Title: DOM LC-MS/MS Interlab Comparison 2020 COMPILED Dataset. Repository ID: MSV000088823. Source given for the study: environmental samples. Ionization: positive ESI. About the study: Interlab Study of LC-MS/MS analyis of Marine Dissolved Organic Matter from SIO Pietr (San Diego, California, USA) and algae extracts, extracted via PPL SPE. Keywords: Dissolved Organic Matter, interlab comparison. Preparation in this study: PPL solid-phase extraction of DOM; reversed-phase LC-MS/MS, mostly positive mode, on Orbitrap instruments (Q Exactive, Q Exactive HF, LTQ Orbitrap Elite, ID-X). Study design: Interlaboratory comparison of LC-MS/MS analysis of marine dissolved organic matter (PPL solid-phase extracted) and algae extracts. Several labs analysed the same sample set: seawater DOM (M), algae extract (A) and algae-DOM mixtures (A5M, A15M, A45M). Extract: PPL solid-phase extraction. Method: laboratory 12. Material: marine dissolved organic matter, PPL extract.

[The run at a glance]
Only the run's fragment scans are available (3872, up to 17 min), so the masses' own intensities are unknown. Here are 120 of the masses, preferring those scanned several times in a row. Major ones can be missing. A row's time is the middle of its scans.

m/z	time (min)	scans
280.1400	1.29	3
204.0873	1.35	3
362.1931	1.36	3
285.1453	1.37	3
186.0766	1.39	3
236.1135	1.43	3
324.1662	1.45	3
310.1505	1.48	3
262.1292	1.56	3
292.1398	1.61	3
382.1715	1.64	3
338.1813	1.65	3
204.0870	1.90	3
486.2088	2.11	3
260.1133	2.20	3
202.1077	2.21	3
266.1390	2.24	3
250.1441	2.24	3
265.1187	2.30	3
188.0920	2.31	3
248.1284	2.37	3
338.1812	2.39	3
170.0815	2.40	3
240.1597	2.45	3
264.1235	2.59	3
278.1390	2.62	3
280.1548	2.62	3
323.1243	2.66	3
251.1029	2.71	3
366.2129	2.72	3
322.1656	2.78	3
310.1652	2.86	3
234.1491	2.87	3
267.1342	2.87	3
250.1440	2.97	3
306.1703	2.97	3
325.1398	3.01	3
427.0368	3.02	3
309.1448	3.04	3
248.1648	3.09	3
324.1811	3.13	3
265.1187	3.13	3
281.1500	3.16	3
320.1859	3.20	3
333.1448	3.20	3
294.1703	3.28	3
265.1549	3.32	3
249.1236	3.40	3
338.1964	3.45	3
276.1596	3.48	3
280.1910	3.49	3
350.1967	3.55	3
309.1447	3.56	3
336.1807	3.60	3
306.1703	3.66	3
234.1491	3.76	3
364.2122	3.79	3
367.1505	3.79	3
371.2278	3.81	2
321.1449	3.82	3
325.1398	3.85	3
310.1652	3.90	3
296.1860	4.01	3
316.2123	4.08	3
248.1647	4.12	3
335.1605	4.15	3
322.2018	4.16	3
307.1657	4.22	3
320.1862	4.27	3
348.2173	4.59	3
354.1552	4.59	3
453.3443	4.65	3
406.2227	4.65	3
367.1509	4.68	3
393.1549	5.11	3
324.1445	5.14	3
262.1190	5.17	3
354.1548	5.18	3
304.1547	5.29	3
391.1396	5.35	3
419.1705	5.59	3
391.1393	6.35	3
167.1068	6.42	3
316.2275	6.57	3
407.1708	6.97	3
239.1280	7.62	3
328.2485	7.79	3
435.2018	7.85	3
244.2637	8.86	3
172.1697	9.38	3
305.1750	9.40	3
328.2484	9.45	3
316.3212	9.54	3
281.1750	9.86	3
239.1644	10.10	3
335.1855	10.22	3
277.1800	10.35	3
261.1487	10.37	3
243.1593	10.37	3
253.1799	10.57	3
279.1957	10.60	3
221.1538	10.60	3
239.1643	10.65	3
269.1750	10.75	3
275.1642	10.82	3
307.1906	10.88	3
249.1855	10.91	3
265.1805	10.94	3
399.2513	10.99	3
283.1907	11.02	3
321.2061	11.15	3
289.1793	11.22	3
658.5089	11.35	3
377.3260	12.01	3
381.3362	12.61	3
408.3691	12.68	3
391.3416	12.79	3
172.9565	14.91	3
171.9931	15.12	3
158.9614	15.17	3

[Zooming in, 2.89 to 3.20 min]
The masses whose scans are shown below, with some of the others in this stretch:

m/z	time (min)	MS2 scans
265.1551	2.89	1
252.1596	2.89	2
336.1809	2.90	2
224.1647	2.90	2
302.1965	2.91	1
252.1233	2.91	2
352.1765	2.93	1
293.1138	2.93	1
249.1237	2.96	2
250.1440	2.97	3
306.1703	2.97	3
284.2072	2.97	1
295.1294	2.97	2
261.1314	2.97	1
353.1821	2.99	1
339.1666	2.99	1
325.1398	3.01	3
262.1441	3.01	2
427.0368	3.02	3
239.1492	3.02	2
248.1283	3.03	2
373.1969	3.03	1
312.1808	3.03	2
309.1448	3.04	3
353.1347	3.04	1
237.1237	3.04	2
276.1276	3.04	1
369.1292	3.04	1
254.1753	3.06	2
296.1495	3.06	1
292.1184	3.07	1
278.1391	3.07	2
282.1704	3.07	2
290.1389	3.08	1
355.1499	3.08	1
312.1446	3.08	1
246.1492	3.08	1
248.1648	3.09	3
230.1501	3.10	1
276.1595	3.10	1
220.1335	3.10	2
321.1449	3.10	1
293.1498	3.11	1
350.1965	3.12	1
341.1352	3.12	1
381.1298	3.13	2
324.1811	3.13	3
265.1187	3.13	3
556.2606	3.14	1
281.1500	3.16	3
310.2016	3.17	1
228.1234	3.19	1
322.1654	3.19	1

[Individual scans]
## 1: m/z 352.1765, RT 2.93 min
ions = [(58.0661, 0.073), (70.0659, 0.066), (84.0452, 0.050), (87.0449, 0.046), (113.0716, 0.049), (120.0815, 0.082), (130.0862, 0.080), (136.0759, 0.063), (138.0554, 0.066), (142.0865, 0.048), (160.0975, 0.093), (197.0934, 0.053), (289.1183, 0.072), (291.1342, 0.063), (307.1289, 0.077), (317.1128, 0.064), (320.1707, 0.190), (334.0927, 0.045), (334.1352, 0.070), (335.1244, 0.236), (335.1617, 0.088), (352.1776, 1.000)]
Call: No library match. Formula: undetermined. Fragments with one fitting formula: 160.0975 C7H14NO3+, 120.0815 C8H10N+, 113.0716 C5H9N2O+, 87.0449 C4H7O2+, 84.0452 C4H6NO+, 70.0659 C4H8N+, 58.0661 C3H8N+.

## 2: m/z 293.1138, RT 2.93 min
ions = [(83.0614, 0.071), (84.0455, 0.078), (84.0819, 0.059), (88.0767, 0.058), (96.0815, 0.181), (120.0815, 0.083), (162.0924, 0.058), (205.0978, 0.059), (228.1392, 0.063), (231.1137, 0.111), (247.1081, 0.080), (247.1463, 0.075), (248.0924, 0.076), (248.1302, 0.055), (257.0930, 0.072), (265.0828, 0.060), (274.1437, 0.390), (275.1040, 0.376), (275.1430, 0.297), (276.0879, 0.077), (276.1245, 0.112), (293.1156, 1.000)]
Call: Ion formula probably C14H17N2O5+.
Fragment ions:
- m/z 83.0614 C4H7N2+
- m/z 84.0455 C4H6NO+
- m/z 84.0819 C5H10N+
- m/z 88.0767 C4H10NO+
- m/z 96.0815 C6H10N+
- m/z 120.0815 C8H10N+
- m/z 162.0924 C10H12NO+
- m/z 205.0978 C11H13N2O2+ (loss of C3H4O3)
- m/z 231.1137 C13H15N2O2+ (loss of CH2O3)
- m/z 247.1081 C13H15N2O3+ (loss of CH2O2)
- m/z 248.0924 C13H14NO4+ (loss of CH3NO)
- m/z 257.0930 C14H13N2O3+ (loss of 2 H2O)
- m/z 265.0828 C12H13N2O5+ (loss of C2H4)
- m/z 275.1040 C14H15N2O4+ (loss of H2O)
- m/z 276.0879 C14H14NO5+ (loss of NH3)
- m/z 293.1156 C14H17N2O5+ (precursor)

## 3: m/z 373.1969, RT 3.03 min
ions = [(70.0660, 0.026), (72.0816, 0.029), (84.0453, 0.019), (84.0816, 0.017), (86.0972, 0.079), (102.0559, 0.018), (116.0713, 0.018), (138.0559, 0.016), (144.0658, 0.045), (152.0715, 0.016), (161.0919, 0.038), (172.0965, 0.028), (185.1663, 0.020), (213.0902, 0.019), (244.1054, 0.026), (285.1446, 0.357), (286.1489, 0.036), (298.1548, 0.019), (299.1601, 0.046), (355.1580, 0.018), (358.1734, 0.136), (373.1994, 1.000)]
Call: Ion formula probably C17H29N2O7+. A better scan would help confirm this.
Fragment ions:
- m/z 70.0660 C4H8N+
- m/z 72.0816 C4H10N+
- m/z 84.0453 C4H6NO+
- m/z 84.0816 C5H10N+
- m/z 86.0972 C5H12N+
- m/z 102.0559 C4H8NO2+
- m/z 116.0713 C5H10NO2+
- m/z 138.0559 C7H8NO2+
- m/z 144.0658 C6H10NO3+
- m/z 152.0715 C8H10NO2+
- m/z 161.0919 C6H13N2O3+
- m/z 172.0965 C8H14NO3+
- m/z 185.1663 C10H21N2O+
- m/z 285.1446 C13H21N2O5+ (loss of C4H8O2)
- m/z 299.1601 C14H23N2O5+ (loss of C3H6O2)
- m/z 358.1734 C16H26N2O7+•
- m/z 373.1994 C17H29N2O7+ (precursor)

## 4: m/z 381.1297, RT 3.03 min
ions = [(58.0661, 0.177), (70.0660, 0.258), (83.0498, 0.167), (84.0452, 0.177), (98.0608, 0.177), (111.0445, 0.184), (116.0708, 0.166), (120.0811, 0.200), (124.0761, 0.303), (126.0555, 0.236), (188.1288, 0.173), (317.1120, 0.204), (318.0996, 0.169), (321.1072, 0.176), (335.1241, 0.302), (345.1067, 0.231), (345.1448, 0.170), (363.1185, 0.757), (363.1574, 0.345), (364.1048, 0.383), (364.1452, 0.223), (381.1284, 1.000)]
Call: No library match. Formula: undetermined. Precursor loses NH3 to 364.1048, CH2O2 to 335.1241. Fragments with one fitting formula: 120.0811 C8H10N+, 116.0708 C5H10NO2+, 98.0608 C5H8NO+, 84.0452 C4H6NO+, 83.0498 C5H7O+, 70.0660 C4H8N+, 58.0661 C3H8N+.

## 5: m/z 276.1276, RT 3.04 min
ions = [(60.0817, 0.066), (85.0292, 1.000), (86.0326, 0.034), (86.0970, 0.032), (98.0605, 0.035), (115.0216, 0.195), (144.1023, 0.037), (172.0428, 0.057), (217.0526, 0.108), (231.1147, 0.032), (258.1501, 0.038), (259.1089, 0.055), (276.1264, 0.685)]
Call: Ion formula probably C12H22NO4S+.
Fragment ions:
- m/z 60.0817 C3H10N+
- m/z 85.0292 C4H5O2+
- m/z 115.0216 C5H7OS+
- m/z 172.0428 C7H10NO2S+
- m/z 217.0526 C9H13O4S+ (loss of C3H9N)
- m/z 276.1264 C12H22NO4S+ (precursor)

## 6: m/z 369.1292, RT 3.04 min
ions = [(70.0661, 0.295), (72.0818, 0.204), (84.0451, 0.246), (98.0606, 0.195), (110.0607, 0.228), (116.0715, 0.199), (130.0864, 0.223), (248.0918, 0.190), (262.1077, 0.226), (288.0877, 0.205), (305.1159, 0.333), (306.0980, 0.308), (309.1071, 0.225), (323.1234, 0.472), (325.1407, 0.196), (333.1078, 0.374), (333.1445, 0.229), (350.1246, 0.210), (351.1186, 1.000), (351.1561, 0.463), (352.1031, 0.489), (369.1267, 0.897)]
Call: C16H21N2O8+ fits the precursor's mass; [M+H]+ of C16H20N2O8. Structure not assigned.
Fragment ions:
- m/z 70.0661 C4H8N+
- m/z 72.0818 C4H10N+
- m/z 84.0451 C4H6NO+
- m/z 98.0606 C5H8NO+
- m/z 110.0607 C6H8NO+
- m/z 116.0715 C5H10NO2+
- m/z 130.0864 C6H12NO2+
- m/z 248.0918 C13H14NO4+
- m/z 262.1077 C14H16NO4+
- m/z 288.0877 C15H14NO5+
- m/z 305.1159 C15H17N2O5+ (loss of CH2O2 + H2O)
- m/z 306.0980 C15H16NO6+ (loss of CH5NO2)
- m/z 323.1234 C15H19N2O6+ (loss of CH2O2)
- m/z 325.1407 C15H21N2O6+ (loss of CO2)
- m/z 333.1078 C16H17N2O6+ (loss of 2 H2O)
- m/z 351.1186 C16H19N2O7+ (loss of H2O)
- m/z 352.1031 C16H18NO8+ (loss of NH3)
- m/z 369.1267 C16H21N2O8+ (precursor)

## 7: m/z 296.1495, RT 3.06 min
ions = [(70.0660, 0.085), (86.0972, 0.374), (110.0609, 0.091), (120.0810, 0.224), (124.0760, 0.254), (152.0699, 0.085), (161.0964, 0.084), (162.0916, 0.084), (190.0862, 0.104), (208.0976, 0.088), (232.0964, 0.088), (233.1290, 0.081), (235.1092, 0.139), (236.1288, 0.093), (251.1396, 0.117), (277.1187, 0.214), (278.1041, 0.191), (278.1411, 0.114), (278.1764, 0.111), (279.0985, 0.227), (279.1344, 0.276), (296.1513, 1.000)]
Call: Ion formula probably C15H22NO5+.
Fragment ions:
- m/z 70.0660 C4H8N+
- m/z 86.0972 C5H12N+
- m/z 110.0609 C6H8NO+
- m/z 120.0810 C8H10N+
- m/z 124.0760 C7H10NO+
- m/z 161.0964 C11H13O+
- m/z 162.0916 C10H12NO+
- m/z 190.0862 C11H12NO2+
- m/z 208.0976 C11H14NO3+ (loss of C4H8O2)
- m/z 232.0964 C13H14NO3+
- m/z 236.1288 C13H18NO3+ (loss of C2H4O2)
- m/z 278.1411 C15H20NO4+ (loss of H2O)
- m/z 296.1513 C15H22NO5+ (precursor)

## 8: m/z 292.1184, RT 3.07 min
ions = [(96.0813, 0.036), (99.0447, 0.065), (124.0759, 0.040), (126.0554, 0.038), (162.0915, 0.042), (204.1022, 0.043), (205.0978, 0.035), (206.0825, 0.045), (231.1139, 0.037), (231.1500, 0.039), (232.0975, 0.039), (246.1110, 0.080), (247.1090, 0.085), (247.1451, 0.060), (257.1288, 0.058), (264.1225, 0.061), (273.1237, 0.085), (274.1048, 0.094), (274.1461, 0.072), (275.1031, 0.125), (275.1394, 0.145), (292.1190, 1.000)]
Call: Composition C15H18NO5+; not identified further. A better scan would help confirm this.

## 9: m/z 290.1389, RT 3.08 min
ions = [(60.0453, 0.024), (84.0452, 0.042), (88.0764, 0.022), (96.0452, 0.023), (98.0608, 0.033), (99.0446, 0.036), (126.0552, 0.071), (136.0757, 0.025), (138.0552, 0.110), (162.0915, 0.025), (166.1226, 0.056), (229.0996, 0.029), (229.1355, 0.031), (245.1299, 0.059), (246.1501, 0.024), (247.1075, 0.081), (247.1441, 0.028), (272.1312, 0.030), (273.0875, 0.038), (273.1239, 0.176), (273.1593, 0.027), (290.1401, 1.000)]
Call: Composition C16H20NO4+; not identified further.
Fragment ions:
- m/z 60.0453 C2H6NO+
- m/z 84.0452 C4H6NO+
- m/z 88.0764 C4H10NO+
- m/z 96.0452 C5H6NO+
- m/z 98.0608 C5H8NO+
- m/z 99.0446 C5H7O2+
- m/z 126.0552 C6H8NO2+
- m/z 136.0757 C8H10NO+
- m/z 138.0552 C7H8NO2+
- m/z 162.0915 C10H12NO+
- m/z 166.1226 C10H16NO+
- m/z 246.1501 C15H20NO2+ (loss of CO2)
- m/z 290.1401 C16H20NO4+ (precursor)

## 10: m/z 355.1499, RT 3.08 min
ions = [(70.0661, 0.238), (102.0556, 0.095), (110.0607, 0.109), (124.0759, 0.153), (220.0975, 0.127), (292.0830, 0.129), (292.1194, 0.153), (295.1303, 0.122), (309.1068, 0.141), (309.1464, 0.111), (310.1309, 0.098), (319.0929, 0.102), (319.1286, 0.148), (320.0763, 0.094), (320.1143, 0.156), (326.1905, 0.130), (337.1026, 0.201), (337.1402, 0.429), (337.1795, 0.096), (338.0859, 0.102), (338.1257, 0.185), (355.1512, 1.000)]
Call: Ion formula probably C16H23N2O7+. This ion alone may not settle the call.
Fragment ions:
- m/z 70.0661 C4H8N+
- m/z 102.0556 C4H8NO2+
- m/z 110.0607 C6H8NO+
- m/z 124.0759 C7H10NO+
- m/z 220.0975 C12H14NO3+
- m/z 292.0830 C14H14NO6+
- m/z 292.1194 C15H18NO5+ (loss of CH5NO2)
- m/z 295.1303 C14H19N2O5+ (loss of C2H4O2)
- m/z 309.1464 C15H21N2O5+ (loss of CH2O2)
- m/z 310.1309 C15H20NO6+ (loss of CH3NO)
- m/z 319.1286 C16H19N2O5+ (loss of 2 H2O)
- m/z 320.1143 C16H18NO6+ (loss of H2O + NH3)
- m/z 337.1402 C16H21N2O6+ (loss of H2O)
- m/z 338.1257 C16H20NO7+ (loss of NH3)
- m/z 355.1512 C16H23N2O7+ (precursor)

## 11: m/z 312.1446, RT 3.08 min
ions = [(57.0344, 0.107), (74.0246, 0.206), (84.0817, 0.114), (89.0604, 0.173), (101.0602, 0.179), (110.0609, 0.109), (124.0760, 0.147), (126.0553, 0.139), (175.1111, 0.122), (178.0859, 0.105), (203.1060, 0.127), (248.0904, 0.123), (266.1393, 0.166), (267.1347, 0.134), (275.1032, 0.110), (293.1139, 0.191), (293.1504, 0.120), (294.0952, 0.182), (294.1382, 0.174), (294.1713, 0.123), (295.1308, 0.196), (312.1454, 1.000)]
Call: Ion formula probably C15H22NO6+. A better scan would help confirm this.
Fragment ions:
- m/z 57.0344 C3H5O+
- m/z 74.0246 C2H4NO2+
- m/z 84.0817 C5H10N+
- m/z 89.0604 C4H9O2+
- m/z 101.0602 C5H9O2+
- m/z 110.0609 C6H8NO+
- m/z 124.0760 C7H10NO+
- m/z 126.0553 C6H8NO2+
- m/z 266.1393 C14H20NO4+ (loss of CH2O2)
- m/z 312.1454 C15H22NO6+ (precursor)
Possible structures for C15H21NO6 [M+H]+ (probability):
- Domoic acid, CC(=CC=CC(C)C(=O)O)C1CNC(C(=O)O)C1CC(=O)O (17%)
- Isodomoic acid B, CC(=CCC=C(C)C1CNC(C(=O)O)C1CC(=O)O)C(=O)O (7%)
- Isodomoic acid c, C=C(CCC=C(C)C(=O)O)C1CNC(C(=O)O)C1CC(=O)O (7%)
- something else (69%)

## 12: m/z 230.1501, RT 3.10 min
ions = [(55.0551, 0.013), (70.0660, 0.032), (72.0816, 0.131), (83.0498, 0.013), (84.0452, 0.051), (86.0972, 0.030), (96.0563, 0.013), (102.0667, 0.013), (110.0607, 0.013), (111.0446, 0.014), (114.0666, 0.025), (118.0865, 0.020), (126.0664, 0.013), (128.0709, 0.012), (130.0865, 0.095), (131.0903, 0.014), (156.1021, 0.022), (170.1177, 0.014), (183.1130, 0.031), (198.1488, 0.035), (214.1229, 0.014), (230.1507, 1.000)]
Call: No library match. Ranked ion formulas (unconfirmed): C10H20N3O3+ 0.34. Fragments with one fitting formula: 126.0664 C5H8N3O+, 118.0865 C5H12NO2+, 111.0446 C6H7O2+, 110.0607 C6H8NO+, 86.0972 C5H12N+, 84.0452 C4H6NO+, 83.0498 C5H7O+, 72.0816 C4H10N+, 70.0660 C4H8N+, 55.0551 C4H7+.

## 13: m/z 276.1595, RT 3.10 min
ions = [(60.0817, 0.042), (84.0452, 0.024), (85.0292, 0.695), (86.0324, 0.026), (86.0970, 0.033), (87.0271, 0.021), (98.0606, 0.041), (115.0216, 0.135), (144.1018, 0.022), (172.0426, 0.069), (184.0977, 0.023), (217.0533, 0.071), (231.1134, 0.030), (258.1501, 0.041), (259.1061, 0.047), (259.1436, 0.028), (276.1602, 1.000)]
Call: Ion formula probably C16H22NO3+.
Fragment ions:
- m/z 60.0817 C3H10N+
- m/z 85.0292 C4H5O2+
- m/z 86.0970 C5H12N+
- m/z 98.0606 C5H8NO+
- m/z 258.1501 C16H20NO2+ (loss of H2O)
- m/z 276.1602 C16H22NO3+ (precursor)

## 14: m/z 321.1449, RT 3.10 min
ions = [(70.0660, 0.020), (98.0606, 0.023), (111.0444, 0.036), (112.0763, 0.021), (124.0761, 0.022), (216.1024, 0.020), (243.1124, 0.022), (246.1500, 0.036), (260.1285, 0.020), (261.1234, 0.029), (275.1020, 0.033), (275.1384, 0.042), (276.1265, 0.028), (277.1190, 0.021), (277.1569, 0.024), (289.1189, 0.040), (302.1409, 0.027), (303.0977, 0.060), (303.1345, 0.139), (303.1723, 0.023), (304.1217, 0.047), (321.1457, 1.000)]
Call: Ion formula probably C16H21N2O5+.
Fragment ions:
- m/z 70.0660 C4H8N+
- m/z 98.0606 C5H8NO+
- m/z 111.0444 C6H7O2+
- m/z 112.0763 C6H10NO+
- m/z 124.0761 C7H10NO+
- m/z 216.1024 C13H14NO2+
- m/z 243.1124 C14H15N2O2+ (loss of C2H6O3)
- m/z 246.1500 C15H20NO2+ (loss of CHNO3)
- m/z 260.1285 C15H18NO3+ (loss of CH3NO2)
- m/z 261.1234 C14H17N2O3+ (loss of C2H4O2)
- m/z 277.1190 C14H17N2O4+ (loss of C2H4O)
- m/z 277.1569 C15H21N2O3+ (loss of CO2)
- m/z 289.1189 C15H17N2O4+ (loss of CH4O)
- m/z 303.1345 C16H19N2O4+ (loss of H2O)
- m/z 321.1457 C16H21N2O5+ (precursor)

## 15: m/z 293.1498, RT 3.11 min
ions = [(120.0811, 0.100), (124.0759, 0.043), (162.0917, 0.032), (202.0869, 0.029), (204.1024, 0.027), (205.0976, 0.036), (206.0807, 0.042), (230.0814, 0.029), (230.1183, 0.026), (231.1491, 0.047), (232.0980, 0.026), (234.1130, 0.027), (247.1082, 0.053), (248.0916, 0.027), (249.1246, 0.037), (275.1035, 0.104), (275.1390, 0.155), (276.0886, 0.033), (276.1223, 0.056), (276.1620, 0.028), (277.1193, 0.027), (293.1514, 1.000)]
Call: Ion formula probably C15H21N2O4+.
Fragment ions:
- m/z 120.0811 C8H10N+
- m/z 124.0759 C7H10NO+
- m/z 162.0917 C10H12NO+
- m/z 202.0869 C12H12NO2+ (loss of C3H9NO2)
- m/z 204.1024 C12H14NO2+ (loss of C3H7NO2)
- m/z 205.0976 C11H13N2O2+ (loss of C4H8O2)
- m/z 230.0814 C13H12NO3+
- m/z 230.1183 C14H16NO2+ (loss of CH5NO2)
- m/z 231.1491 C14H19N2O+ (loss of CH2O3)
- m/z 232.0980 C13H14NO3+ (loss of C2H7NO)
- m/z 234.1130 C13H16NO3+ (loss of C2H5NO)
- m/z 247.1082 C13H15N2O3+ (loss of C2H6O)
- m/z 248.0916 C13H14NO4+ (loss of C2H7N)
- m/z 249.1246 C13H17N2O3+ (loss of C2H4O)
- m/z 275.1390 C15H19N2O3+ (loss of H2O)
- m/z 277.1193 C14H17N2O4+ (loss of CH4)
- m/z 293.1514 C15H21N2O4+ (precursor)

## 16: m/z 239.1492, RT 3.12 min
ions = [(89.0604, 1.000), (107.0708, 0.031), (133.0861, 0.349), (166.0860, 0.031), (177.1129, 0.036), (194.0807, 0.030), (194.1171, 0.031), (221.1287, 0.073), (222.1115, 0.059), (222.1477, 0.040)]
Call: [M+H]+ of C10H22O6, probably pentaethylene glycol, OCCOCCOCCOCCOCCO.
Fragment ions:
- m/z 89.0604 C4H9O2+ (piece *CCOCCO)
Possible structures for C10H22O6 [M+H]+ (probability):
- pentaethylene glycol, OCCOCCOCCOCCOCCO (76%)
- something else (24%)

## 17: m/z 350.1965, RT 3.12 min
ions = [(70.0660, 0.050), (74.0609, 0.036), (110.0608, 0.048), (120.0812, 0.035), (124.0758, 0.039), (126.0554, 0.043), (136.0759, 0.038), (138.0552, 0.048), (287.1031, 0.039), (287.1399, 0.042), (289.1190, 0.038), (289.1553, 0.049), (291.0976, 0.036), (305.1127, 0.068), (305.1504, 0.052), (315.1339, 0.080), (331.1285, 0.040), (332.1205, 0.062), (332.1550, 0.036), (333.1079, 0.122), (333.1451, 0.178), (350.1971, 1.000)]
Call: Ion formula probably C19H28NO5+. A better scan would help confirm this.

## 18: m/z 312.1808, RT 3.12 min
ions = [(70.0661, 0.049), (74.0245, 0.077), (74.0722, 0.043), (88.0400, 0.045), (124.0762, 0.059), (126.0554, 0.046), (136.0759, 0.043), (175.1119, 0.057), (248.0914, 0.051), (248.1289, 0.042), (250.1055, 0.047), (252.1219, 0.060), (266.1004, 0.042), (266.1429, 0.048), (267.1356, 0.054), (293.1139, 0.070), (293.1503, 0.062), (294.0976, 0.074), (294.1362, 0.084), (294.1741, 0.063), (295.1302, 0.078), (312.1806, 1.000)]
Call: Ion formula probably C16H26NO5+. This ion alone may not settle the call.

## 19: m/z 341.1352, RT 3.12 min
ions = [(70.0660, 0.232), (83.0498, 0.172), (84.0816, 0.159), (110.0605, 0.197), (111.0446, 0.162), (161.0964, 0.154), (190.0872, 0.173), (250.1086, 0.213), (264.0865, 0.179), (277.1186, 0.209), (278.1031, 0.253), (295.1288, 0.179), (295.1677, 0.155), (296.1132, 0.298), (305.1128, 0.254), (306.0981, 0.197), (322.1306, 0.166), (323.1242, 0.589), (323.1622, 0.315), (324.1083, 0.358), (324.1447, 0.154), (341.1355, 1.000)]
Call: Ion formula probably C15H21N2O7+.
Fragment ions:
- m/z 70.0660 C4H8N+
- m/z 83.0498 C5H7O+
- m/z 84.0816 C5H10N+
- m/z 110.0605 C6H8NO+
- m/z 111.0446 C6H7O2+
- m/z 161.0964 C11H13O+
- m/z 190.0872 C11H12NO2+
- m/z 250.1086 C13H16NO4+ (loss of C2H5NO3)
- m/z 264.0865 C13H14NO5+ (loss of C2H7NO2)
- m/z 277.1186 C14H17N2O4+ (loss of CH2O2 + H2O)
- m/z 278.1031 C14H16NO5+ (loss of CH5NO2)
- m/z 295.1288 C14H19N2O5+ (loss of CH2O2)
- m/z 296.1132 C14H18NO6+ (loss of CH3NO)
- m/z 305.1128 C15H17N2O5+ (loss of 2 H2O)
- m/z 306.0981 C15H16NO6+ (loss of H2O + NH3)
- m/z 323.1242 C15H19N2O6+ (loss of H2O)
- m/z 324.1083 C15H18NO7+ (loss of NH3)
- m/z 341.1355 C15H21N2O7+ (precursor)

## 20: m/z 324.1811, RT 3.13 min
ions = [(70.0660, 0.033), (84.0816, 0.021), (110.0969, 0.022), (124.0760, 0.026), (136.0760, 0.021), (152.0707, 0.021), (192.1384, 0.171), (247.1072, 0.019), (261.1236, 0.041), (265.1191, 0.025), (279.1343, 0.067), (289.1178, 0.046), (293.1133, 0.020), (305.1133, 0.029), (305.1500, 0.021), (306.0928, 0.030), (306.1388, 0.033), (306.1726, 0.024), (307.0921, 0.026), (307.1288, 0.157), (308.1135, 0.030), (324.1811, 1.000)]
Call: Ion formula probably C17H26NO5+. This ion alone may not settle the call.

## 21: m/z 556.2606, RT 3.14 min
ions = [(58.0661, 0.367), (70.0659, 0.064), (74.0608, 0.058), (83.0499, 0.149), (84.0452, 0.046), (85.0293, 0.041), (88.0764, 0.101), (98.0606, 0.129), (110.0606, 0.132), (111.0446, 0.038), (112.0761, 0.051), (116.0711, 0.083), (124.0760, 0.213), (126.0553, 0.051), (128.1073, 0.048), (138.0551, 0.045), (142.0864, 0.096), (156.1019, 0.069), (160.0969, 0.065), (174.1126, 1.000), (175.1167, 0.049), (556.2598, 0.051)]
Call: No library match. Ranked ion formulas (unconfirmed): C23H42NO14+ 0.82. Assuming C23H42NO14+: fragments: 174.1126 C8H16NO3+, 160.0969 C7H14NO3+, 156.1019 C8H14NO2+, 85.0293 C4H5O2+, 83.0499 C5H7O+.

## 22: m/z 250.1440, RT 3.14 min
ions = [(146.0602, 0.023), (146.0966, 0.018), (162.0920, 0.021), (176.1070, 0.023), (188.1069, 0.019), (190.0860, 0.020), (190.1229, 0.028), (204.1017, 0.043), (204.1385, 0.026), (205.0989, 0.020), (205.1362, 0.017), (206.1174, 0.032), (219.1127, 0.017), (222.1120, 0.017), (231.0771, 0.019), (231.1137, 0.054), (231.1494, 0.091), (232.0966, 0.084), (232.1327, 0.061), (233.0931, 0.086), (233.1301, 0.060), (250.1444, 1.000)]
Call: Composition C14H20NO3+; not identified further.

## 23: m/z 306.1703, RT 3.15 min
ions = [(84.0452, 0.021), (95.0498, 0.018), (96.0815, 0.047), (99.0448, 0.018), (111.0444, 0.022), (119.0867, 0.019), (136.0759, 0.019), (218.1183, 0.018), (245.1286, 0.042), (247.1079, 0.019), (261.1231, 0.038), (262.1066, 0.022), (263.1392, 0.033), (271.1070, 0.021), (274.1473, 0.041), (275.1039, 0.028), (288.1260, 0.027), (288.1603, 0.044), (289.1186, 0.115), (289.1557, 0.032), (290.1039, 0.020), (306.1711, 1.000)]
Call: Ion formula probably C17H24NO4+. A better scan would help confirm this.

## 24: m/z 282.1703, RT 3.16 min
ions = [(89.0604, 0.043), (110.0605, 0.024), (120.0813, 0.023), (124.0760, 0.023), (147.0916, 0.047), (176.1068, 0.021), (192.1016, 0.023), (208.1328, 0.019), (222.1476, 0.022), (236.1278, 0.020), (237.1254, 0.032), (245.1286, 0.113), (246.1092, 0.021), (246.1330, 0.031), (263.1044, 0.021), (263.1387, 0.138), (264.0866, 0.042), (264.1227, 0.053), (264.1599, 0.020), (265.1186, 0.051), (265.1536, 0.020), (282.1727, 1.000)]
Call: Ion formula probably C15H24NO4+.

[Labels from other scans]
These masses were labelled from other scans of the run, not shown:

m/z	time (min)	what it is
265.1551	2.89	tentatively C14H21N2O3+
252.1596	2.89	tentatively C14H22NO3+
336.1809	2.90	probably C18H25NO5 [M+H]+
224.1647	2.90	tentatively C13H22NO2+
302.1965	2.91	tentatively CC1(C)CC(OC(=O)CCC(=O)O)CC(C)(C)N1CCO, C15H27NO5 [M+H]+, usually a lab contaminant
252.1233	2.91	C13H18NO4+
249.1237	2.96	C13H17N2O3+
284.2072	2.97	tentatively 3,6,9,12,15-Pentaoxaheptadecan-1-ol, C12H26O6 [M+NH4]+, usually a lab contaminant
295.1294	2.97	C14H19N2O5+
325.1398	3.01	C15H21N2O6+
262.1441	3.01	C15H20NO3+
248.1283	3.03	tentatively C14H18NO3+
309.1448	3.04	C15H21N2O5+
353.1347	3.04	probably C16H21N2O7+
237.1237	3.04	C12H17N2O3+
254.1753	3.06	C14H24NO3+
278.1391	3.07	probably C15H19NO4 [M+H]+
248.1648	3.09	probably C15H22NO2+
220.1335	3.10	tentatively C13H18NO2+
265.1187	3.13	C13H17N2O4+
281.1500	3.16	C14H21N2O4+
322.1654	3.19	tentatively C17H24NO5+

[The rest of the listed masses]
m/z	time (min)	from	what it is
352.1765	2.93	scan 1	not assigned
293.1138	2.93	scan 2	tentatively C14H17N2O5+
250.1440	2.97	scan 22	probably C14H20NO3+
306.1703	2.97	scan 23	tentatively C17H24NO4+
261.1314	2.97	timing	probably [M+Na]+ of the molecule that gives 239.1492 (likely pentaethylene glycol), usually a lab contaminant
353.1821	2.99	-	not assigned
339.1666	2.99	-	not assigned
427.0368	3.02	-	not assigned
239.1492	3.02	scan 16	likely pentaethylene glycol, C10H22O6 [M+H]+, usually a lab contaminant
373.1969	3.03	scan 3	tentatively C17H29N2O7+
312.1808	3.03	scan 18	tentatively C16H26NO5+
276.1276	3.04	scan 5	tentatively C12H22NO4S+
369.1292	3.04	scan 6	probably C16H20N2O8 [M+H]+
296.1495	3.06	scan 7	tentatively C15H22NO5+
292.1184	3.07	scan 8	probably C15H18NO5+
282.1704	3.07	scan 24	tentatively C15H24NO4+
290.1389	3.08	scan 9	C16H20NO4+
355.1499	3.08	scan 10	tentatively C16H23N2O7+
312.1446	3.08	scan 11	tentatively C15H22NO6+
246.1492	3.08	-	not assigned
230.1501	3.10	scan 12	not assigned
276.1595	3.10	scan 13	tentatively C16H22NO3+
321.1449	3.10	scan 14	tentatively C16H21N2O5+
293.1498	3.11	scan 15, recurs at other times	tentatively C15H21N2O4+ (perhaps background, or a peak's tail)
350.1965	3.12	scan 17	tentatively C19H28NO5+
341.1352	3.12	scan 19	tentatively C15H21N2O7+
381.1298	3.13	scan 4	not assigned
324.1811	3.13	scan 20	tentatively C17H26NO5+
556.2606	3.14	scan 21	not assigned
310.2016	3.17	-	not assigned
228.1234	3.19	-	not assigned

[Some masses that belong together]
- At 3.02 min, 2 masses probably come from one molecule, likely pentaethylene glycol (C10H22O6), usually a lab contaminant: 239.1492 [M+H]+ and 261.1314 [M+Na]+.